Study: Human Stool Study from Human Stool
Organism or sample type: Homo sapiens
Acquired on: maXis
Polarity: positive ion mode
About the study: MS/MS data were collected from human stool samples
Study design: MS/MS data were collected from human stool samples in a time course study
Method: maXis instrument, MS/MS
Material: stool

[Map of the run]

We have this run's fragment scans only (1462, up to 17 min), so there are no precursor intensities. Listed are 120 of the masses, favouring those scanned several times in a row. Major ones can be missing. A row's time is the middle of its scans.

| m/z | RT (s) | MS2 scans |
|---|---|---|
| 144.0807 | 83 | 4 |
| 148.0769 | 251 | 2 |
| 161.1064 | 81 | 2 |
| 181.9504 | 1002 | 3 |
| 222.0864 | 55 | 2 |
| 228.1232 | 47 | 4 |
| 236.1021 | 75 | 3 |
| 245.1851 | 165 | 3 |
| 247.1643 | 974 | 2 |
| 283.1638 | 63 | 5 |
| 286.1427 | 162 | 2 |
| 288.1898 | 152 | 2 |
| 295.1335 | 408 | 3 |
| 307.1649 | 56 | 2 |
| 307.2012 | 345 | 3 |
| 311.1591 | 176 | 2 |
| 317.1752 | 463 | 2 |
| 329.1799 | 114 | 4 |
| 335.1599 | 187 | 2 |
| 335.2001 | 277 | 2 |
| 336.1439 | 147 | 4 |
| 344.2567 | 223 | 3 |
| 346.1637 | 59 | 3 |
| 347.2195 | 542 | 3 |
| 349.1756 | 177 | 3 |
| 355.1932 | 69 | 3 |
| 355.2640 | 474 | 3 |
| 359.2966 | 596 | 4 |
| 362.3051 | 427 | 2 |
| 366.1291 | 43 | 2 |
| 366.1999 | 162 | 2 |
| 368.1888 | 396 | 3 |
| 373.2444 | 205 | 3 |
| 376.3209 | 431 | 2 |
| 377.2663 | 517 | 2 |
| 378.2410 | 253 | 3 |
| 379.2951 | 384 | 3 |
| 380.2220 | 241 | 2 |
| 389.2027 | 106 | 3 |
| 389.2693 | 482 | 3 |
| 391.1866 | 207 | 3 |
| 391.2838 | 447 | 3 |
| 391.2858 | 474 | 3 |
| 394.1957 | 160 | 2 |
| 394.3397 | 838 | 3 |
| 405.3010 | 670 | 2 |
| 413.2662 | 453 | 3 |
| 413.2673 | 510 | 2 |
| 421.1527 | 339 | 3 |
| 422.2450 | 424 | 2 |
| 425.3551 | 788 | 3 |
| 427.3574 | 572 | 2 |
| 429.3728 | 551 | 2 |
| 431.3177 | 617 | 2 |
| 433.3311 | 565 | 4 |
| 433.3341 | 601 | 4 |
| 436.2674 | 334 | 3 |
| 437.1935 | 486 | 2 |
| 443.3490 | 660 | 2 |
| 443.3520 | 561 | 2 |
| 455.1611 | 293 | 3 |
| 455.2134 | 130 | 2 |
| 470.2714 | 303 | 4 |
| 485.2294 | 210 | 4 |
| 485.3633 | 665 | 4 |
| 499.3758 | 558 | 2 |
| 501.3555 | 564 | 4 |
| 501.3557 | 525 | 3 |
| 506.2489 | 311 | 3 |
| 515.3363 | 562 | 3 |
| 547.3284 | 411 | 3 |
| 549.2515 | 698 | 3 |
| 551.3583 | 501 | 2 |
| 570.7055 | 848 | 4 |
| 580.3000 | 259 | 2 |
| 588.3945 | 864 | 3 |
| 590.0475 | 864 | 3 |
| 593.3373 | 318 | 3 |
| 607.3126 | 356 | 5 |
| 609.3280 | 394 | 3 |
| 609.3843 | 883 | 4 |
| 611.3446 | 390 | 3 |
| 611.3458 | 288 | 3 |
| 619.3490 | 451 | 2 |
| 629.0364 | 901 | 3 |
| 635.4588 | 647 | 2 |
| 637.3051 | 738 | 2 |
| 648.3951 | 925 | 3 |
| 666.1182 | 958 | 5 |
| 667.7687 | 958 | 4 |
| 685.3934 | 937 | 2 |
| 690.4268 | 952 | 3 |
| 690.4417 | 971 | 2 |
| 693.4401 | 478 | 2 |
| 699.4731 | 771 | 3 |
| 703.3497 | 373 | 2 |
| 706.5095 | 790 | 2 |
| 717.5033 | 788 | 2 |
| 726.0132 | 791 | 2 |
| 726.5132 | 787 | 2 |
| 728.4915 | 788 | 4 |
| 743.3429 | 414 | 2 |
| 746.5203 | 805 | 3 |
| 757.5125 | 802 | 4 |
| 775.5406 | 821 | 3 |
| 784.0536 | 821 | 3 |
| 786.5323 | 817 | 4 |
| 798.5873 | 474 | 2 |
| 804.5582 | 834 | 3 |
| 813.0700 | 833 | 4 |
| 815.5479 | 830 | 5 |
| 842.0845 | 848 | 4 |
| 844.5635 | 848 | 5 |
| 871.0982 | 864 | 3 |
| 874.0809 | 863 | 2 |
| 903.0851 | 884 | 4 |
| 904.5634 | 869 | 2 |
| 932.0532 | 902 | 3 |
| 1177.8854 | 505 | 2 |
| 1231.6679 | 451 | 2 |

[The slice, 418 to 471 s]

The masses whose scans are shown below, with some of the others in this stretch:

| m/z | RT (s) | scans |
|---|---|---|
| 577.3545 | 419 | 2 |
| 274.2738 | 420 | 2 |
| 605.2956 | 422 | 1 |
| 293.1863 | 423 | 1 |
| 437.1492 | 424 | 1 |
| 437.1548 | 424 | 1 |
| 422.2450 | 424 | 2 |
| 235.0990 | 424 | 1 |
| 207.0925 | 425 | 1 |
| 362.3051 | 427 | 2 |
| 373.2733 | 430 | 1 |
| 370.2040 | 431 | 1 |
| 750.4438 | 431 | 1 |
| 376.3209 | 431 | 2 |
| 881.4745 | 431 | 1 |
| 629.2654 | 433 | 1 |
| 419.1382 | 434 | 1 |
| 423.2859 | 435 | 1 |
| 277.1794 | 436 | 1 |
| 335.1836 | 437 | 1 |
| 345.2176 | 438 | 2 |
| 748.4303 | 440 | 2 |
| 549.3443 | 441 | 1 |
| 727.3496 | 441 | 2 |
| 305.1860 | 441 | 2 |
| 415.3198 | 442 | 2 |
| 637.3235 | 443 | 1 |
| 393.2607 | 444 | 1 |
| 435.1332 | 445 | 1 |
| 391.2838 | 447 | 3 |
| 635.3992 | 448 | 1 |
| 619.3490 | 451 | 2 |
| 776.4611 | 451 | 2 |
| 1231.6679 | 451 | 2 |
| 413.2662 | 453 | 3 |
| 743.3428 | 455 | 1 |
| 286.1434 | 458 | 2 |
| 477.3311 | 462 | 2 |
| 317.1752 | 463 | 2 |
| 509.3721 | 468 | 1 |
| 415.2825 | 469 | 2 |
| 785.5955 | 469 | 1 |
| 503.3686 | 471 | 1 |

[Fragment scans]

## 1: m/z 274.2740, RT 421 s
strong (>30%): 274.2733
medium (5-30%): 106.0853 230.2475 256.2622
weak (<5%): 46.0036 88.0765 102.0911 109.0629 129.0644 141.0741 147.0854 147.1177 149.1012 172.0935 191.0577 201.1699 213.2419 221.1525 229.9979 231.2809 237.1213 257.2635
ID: Composition C16H36NO2+; not identified further.
Chance of each structure: Palmitic acid, CCCCCCCCCCCCCCCC(=O)O as [M+NH4]+: 26%; Lauryldiethanolamine, CCCCCCCCCCCCN(CCO)CCO as [M+H]+: 14%; something else: 60%
Peak formulas, by exact mass: 274.2733 = precursor; 256.2622 = C16H34NO+; 230.2475 = C14H32NO+; 106.0853 = C4H12NO2+; 102.0911 = C5H12NO+; 88.0765 = C4H10NO+

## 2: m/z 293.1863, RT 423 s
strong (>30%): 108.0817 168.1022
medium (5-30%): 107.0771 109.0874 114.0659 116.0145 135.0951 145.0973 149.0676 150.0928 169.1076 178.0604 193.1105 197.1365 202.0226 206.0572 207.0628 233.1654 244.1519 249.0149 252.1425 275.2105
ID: Ion C16H25N2O3+, likely [M+H]+ of C16H24N2O3; structure open.
Peak formulas, by exact mass: 233.1654 = C14H21N2O+; 168.1022 = C9H14NO2+; 145.0973 = C6H13N2O2+; 108.0817 = C7H10N+

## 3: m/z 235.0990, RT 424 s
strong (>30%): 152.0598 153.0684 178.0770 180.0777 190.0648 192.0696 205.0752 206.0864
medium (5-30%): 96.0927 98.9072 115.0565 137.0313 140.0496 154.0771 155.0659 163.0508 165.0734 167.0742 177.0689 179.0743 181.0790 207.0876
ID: Tentative composition C14H11N4+. The call may need more than this one scan.

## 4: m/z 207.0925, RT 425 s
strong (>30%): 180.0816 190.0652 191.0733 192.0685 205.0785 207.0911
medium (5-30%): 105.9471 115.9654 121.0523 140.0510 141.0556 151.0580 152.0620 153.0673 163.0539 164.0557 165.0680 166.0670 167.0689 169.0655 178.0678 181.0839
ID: Tentative composition C14H11N2+. The call may need more than this one scan.
Peak formulas, by exact mass: 207.0911 = precursor; 192.0685 = C13H8N2+•; 191.0733 = C14H9N+•; 190.0652 = C14H8N+; 180.0816 = C13H10N+; 163.0539 = C13H7+; 152.0620 = C12H8+•

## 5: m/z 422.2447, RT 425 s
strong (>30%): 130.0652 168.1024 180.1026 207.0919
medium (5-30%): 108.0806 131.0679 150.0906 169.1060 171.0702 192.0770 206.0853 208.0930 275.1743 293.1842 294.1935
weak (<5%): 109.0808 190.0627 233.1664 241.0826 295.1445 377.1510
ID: Tentative composition C25H32N3O3+.
Peak formulas, by exact mass: 295.1445 = C18H19N2O2+; 293.1842 = C16H25N2O3+; 275.1743 = C16H23N2O2+; 233.1664 = C14H21N2O+; 207.0919 = C14H11N2+; 192.0770 = C9H10N3O2+; 180.1026 = C10H14NO2+; 168.1024 = C9H14NO2+; 150.0906 = C9H12NO+; 130.0652 = C9H8N+; 108.0806 = C7H10N+

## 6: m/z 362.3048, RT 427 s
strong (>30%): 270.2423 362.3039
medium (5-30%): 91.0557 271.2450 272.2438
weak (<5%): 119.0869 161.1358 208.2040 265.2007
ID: Composition C23H40NO2+; not identified further. A better scan would help confirm this.
Peak formulas, by exact mass: 362.3039 = precursor; 270.2423 = C16H32NO2+

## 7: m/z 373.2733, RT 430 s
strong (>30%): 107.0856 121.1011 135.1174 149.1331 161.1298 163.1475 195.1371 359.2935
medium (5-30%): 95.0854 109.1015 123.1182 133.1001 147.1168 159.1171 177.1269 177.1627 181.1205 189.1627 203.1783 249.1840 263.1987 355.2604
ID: Composition C24H37O3+; not identified further. Class: Steroids and steroid derivatives.
Peak formulas, by exact mass: 355.2604 = C24H35O2+; 263.1987 = C17H27O2+; 249.1840 = C16H25O2+; 203.1783 = C15H23+; 195.1371 = C12H19O2+; 189.1627 = C14H21+; 177.1627 = C13H21+; 177.1269 = C12H17O+; 163.1475 = C12H19+; 159.1171 = C12H15+; 149.1331 = C11H17+; 147.1168 = C11H15+; 135.1174 = C10H15+; 133.1001 = C10H13+; 121.1011 = C9H13+; 109.1015 = C8H13+; 107.0856 = C8H11+; 95.0854 = C7H11+

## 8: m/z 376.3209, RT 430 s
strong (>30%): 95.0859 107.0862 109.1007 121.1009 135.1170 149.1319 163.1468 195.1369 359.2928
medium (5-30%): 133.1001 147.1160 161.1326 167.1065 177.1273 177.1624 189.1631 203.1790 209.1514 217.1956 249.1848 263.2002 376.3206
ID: Composition C24H42NO2+; not identified further.
Peak formulas, by exact mass: 376.3206 = precursor; 359.2928 = C24H39O2+; 263.2002 = C17H27O2+; 249.1848 = C16H25O2+; 217.1956 = C16H25+; 203.1790 = C15H23+; 195.1369 = C12H19O2+; 189.1631 = C14H21+; 177.1624 = C13H21+; 177.1273 = C12H17O+; 167.1065 = C10H15O2+; 161.1326 = C12H17+; 149.1319 = C11H17+; 147.1160 = C11H15+; 135.1170 = C10H15+; 133.1001 = C10H13+; 121.1009 = C9H13+; 109.1007 = C8H13+; 107.0862 = C8H11+; 95.0859 = C7H11+

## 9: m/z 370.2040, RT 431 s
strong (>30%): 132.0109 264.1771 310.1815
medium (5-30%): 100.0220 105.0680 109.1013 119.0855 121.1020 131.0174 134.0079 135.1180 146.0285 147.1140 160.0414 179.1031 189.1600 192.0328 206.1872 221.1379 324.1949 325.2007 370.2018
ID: Tentative composition C19H32NO4S+.
Peak formulas, by exact mass: 370.2018 = precursor; 310.1815 = C17H28NO2S+; 264.1771 = C16H26NS+; 192.0328 = C6H10NO4S+; 132.0109 = C4H6NO2S+; 121.1020 = C9H13+; 119.0855 = C9H11+; 109.1013 = C8H13+; 100.0220 = C4H6NS+

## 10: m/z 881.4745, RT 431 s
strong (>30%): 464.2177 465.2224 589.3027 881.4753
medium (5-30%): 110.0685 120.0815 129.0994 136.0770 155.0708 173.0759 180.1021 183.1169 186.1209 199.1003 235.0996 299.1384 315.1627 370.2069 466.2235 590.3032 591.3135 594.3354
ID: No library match. No confident formula. Fragments with one fitting formula: 155.0708 C8H11O3+, 120.0815 C8H10N+.

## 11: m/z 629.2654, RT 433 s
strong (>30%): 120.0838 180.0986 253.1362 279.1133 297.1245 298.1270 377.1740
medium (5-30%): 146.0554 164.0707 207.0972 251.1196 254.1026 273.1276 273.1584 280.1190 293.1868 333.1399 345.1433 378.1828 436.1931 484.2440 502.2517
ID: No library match. Formula candidates: C31H41N4O8S+, score 0.15.

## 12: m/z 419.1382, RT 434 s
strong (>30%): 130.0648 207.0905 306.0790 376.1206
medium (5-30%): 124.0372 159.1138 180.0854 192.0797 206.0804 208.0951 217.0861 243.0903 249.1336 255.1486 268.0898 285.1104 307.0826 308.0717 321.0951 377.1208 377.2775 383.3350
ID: Composition C22H20ClN6O+; not identified further.

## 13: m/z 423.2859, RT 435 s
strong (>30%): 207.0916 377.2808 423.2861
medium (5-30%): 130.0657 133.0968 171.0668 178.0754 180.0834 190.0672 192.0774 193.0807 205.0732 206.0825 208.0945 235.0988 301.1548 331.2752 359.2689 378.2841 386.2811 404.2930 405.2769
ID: Tentative composition C23H39N2O5+.
Peak formulas, by exact mass: 423.2861 = precursor; 405.2769 = C23H37N2O4+; 377.2808 = C22H37N2O3+; 359.2689 = C22H35N2O2+; 331.2752 = C21H35N2O+; 207.0916 = C14H11N2+; 206.0825 = C11H12NO3+; 205.0732 = C11H11NO3+•; 192.0774 = C11H12O3+•; 133.0968 = C5H13N2O2+; 130.0657 = C9H8N+

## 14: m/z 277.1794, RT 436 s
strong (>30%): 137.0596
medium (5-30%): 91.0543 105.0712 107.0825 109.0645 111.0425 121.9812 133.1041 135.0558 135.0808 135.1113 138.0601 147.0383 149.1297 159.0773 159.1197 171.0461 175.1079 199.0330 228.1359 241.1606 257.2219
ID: Ion C17H25O3+, likely [M+H]+ of C17H24O3; structure open.
Peak formulas, by exact mass: 137.0596 = C8H9O2+; 135.0808 = C9H11O+; 109.0645 = C7H9O+; 91.0543 = C7H7+

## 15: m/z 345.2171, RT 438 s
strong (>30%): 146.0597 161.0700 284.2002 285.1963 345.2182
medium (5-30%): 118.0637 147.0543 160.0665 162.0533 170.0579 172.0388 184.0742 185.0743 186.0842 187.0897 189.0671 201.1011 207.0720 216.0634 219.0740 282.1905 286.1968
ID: Ion C20H29N2O3+, likely [M+H]+ of C20H28N2O3; structure open. A better scan would help confirm this.
Peak formulas, by exact mass: 345.2182 = precursor; 285.1963 = C18H25N2O+; 284.2002 = C19H26NO+; 201.1011 = C12H13N2O+; 189.0671 = C10H9N2O2+; 172.0388 = C10H6NO2+; 161.0700 = C9H9N2O+; 147.0543 = C8H7N2O+; 146.0597 = C9H8NO+

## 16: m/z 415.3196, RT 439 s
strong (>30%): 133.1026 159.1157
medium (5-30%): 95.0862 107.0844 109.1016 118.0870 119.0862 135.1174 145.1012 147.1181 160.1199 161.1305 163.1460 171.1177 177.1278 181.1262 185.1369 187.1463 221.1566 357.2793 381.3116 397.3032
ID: Composition C27H43O3+; not identified further.

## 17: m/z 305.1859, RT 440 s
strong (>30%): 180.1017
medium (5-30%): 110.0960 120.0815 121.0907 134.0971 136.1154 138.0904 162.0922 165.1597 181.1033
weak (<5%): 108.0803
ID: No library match. Formula candidates: C17H25N2O3+, score 0.44. Fragments with one fitting formula: 134.0971 C9H12N+, 120.0815 C8H10N+, 110.0960 C7H12N+. Possible markers: 120.0815 (phenylalanine immonium).

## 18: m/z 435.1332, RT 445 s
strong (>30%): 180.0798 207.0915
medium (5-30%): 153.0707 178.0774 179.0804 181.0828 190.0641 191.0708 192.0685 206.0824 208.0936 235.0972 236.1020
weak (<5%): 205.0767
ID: Ion C22H20ClN6O2+, likely [M+H]+ of C22H19ClN6O2; structure open.
Peak formulas, by exact mass: 207.0915 = C14H11N2+; 178.0774 = C14H10+•; 153.0707 = C12H9+

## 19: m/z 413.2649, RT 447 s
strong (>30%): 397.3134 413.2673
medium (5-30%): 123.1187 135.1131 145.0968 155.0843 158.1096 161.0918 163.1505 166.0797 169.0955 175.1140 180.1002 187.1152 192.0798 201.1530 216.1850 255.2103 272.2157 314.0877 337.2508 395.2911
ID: Tentative composition C24H38NaO4+. A better scan would help confirm this. Some main peaks are unassigned, so the spectrum may be mixed.

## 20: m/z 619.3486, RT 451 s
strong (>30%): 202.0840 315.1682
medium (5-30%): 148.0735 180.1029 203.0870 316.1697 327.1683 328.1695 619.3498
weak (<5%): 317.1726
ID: Likely Stercobilinogen, CCC1C(=O)NC(Cc2[nH]c(Cc3[nH]c(CC4NC(=O)C(C)C4CC)c(C)c3CCC(=O)O)c(CCC(=O)O)c2C)C1C (C33H48N4O6, [M+Na]+).
Chance of each structure for C33H48N4O6 [M+Na]+: Stercobilinogen, CCC1C(=O)NC(Cc2[nH]c(Cc3[nH]c(CC4NC(=O)C(C)C4CC)c(C)c3CCC(=O)O)c(CCC(=O)O)c2C)C1C: 76%; something else: 24%
Peak formulas, by exact mass: 619.3498 = precursor; 202.0840 = C10H13NNaO2+; 180.1029 = C10H14NO2+; 148.0735 = C7H11NNaO+

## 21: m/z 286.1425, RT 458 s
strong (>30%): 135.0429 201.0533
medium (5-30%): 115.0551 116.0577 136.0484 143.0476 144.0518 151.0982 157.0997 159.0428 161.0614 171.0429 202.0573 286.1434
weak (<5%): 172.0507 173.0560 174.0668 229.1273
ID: Composition C17H20NO3+; not identified further. A better scan would help confirm this.
Peak formulas, by exact mass: 286.1434 = precursor; 201.0533 = C12H9O3+; 171.0429 = C11H7O2+; 135.0429 = C8H7O2+; 115.0551 = C9H7+

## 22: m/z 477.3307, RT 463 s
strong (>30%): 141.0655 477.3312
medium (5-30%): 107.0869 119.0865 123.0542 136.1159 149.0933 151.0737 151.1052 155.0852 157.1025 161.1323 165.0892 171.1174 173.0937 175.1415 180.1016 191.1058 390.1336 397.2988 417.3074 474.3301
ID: Tentative composition C27H45N2O5+. A better scan would help confirm this.
Peak formulas, by exact mass: 477.3312 = precursor; 191.1058 = C12H15O2+; 180.1016 = C10H14NO2+; 171.1174 = C13H15+; 161.1323 = C12H17+; 155.0852 = C12H11+; 141.0655 = C6H9N2O2+; 123.0542 = C6H7N2O+; 119.0865 = C9H11+

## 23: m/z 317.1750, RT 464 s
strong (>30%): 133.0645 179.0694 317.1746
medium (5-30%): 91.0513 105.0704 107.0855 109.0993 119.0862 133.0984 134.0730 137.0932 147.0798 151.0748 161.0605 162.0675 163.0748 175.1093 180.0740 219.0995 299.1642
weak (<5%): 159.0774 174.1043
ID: Ion C19H25O4+, likely [M+H]+ of C19H24O4; structure open.
Peak formulas, by exact mass: 317.1746 = precursor; 299.1642 = C19H23O3+; 179.0694 = C10H11O3+; 163.0748 = C10H11O2+; 162.0675 = C10H10O2+•; 161.0605 = C10H9O2+; 151.0748 = C9H11O2+; 147.0798 = C10H11O+; 134.0730 = C9H10O+•; 133.0645 = C9H9O+; 119.0862 = C9H11+; 107.0855 = C8H11+; 105.0704 = C8H9+

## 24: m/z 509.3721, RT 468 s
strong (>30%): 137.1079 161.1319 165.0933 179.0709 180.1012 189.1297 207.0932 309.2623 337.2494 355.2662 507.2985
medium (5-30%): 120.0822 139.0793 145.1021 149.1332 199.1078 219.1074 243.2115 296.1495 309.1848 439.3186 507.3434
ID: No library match. No confident formula. Fragments with one fitting formula: 161.1319 C12H17+, 149.1332 C11H17+, 145.1021 C11H13+, 137.1079 C8H13N2+.

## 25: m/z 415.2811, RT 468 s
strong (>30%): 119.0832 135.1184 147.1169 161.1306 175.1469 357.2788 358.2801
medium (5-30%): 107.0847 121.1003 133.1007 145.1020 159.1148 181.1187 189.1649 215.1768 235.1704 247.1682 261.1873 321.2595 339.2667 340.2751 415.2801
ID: Likely ChenoDeoxyCholic acid, CC(CCC(=O)O)C1CCC2C3C(O)CC4CC(O)CCC4(C)C3CCC12C or a close isomer (C24H40O4, [M+Na]+).
Peak formulas, by exact mass: 415.2801 = precursor; 321.2595 = C24H33+; 235.1704 = C15H23O2+; 189.1649 = C14H21+; 181.1187 = C9H18NaO2+; 147.1169 = C11H15+; 145.1020 = C11H13+; 133.1007 = C10H13+; 121.1003 = C9H13+; 107.0847 = C8H11+

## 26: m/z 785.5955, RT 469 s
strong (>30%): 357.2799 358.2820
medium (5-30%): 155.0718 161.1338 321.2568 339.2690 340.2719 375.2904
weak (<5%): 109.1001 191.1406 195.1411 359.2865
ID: Elutes with scan 25, and together they fit one molecule, C24H40O4, as [M+Na]+ there and [2M+H]+ here. That would make the ion C48H81O8+.
Peak formulas, by exact mass: 375.2904 = C24H39O3+; 357.2799 = C24H37O2+; 339.2690 = C24H35O+; 321.2568 = C24H33+; 109.1001 = C8H13+

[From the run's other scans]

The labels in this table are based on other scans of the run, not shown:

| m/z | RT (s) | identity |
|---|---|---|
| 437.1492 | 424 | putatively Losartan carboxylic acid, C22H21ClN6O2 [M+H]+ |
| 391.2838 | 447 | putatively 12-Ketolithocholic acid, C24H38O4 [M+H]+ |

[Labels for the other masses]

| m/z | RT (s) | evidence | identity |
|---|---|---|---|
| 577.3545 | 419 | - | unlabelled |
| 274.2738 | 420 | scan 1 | C16H36NO2+ |
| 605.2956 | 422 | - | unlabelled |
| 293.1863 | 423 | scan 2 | probably C16H24N2O3 [M+H]+ |
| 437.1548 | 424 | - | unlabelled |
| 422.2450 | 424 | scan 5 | tentatively C25H32N3O3+ |
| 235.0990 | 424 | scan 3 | tentatively C14H11N4+ |
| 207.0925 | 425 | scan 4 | tentatively C14H11N2+ |
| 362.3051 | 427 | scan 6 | probably C23H40NO2+ |
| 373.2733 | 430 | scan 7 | C24H37O3+ |
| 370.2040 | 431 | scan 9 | tentatively C19H32NO4S+ |
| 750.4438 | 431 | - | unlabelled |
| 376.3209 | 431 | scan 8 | C24H42NO2+ |
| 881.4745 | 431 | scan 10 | unlabelled |
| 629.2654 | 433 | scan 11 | unlabelled |
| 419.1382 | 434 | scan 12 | probably C22H20ClN6O+ |
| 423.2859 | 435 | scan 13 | tentatively C23H39N2O5+ |
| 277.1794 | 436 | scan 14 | probably C17H24O3 [M+H]+ |
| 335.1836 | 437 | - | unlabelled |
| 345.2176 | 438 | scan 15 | probably C20H28N2O3 [M+H]+ |
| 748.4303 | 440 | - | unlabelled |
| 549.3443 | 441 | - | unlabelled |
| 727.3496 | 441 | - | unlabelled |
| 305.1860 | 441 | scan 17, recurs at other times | unlabelled (perhaps background, or a peak's tail) |
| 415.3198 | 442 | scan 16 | probably C27H43O3+ |
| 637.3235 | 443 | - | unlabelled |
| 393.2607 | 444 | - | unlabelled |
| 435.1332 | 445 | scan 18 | probably C22H19ClN6O2 [M+H]+ |
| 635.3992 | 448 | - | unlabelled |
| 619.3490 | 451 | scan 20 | likely Stercobilinogen, C33H48N4O6 [M+Na]+ |
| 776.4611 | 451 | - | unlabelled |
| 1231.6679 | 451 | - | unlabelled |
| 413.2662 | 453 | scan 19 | tentatively C24H38NaO4+ (the spectrum may be mixed) |
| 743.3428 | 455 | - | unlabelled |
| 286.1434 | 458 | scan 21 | probably C17H20NO3+ |
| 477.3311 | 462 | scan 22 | tentatively C27H45N2O5+ |
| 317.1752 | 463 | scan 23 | probably C19H24O4 [M+H]+ |
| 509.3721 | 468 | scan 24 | unlabelled |
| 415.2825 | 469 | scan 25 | likely ChenoDeoxyCholic acid or an isomer, C24H40O4 [M+Na]+ |
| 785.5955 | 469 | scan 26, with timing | probably [2M+H]+ of the molecule that gives 415.2825 (likely ChenoDeoxyCholic acid or an isomer) |
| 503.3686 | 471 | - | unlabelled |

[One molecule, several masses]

- At 469 s, 2 masses probably come from one molecule, likely ChenoDeoxyCholic acid or an isomer (C24H40O4): 415.2825 [M+Na]+ and 785.5955 [2M+H]+.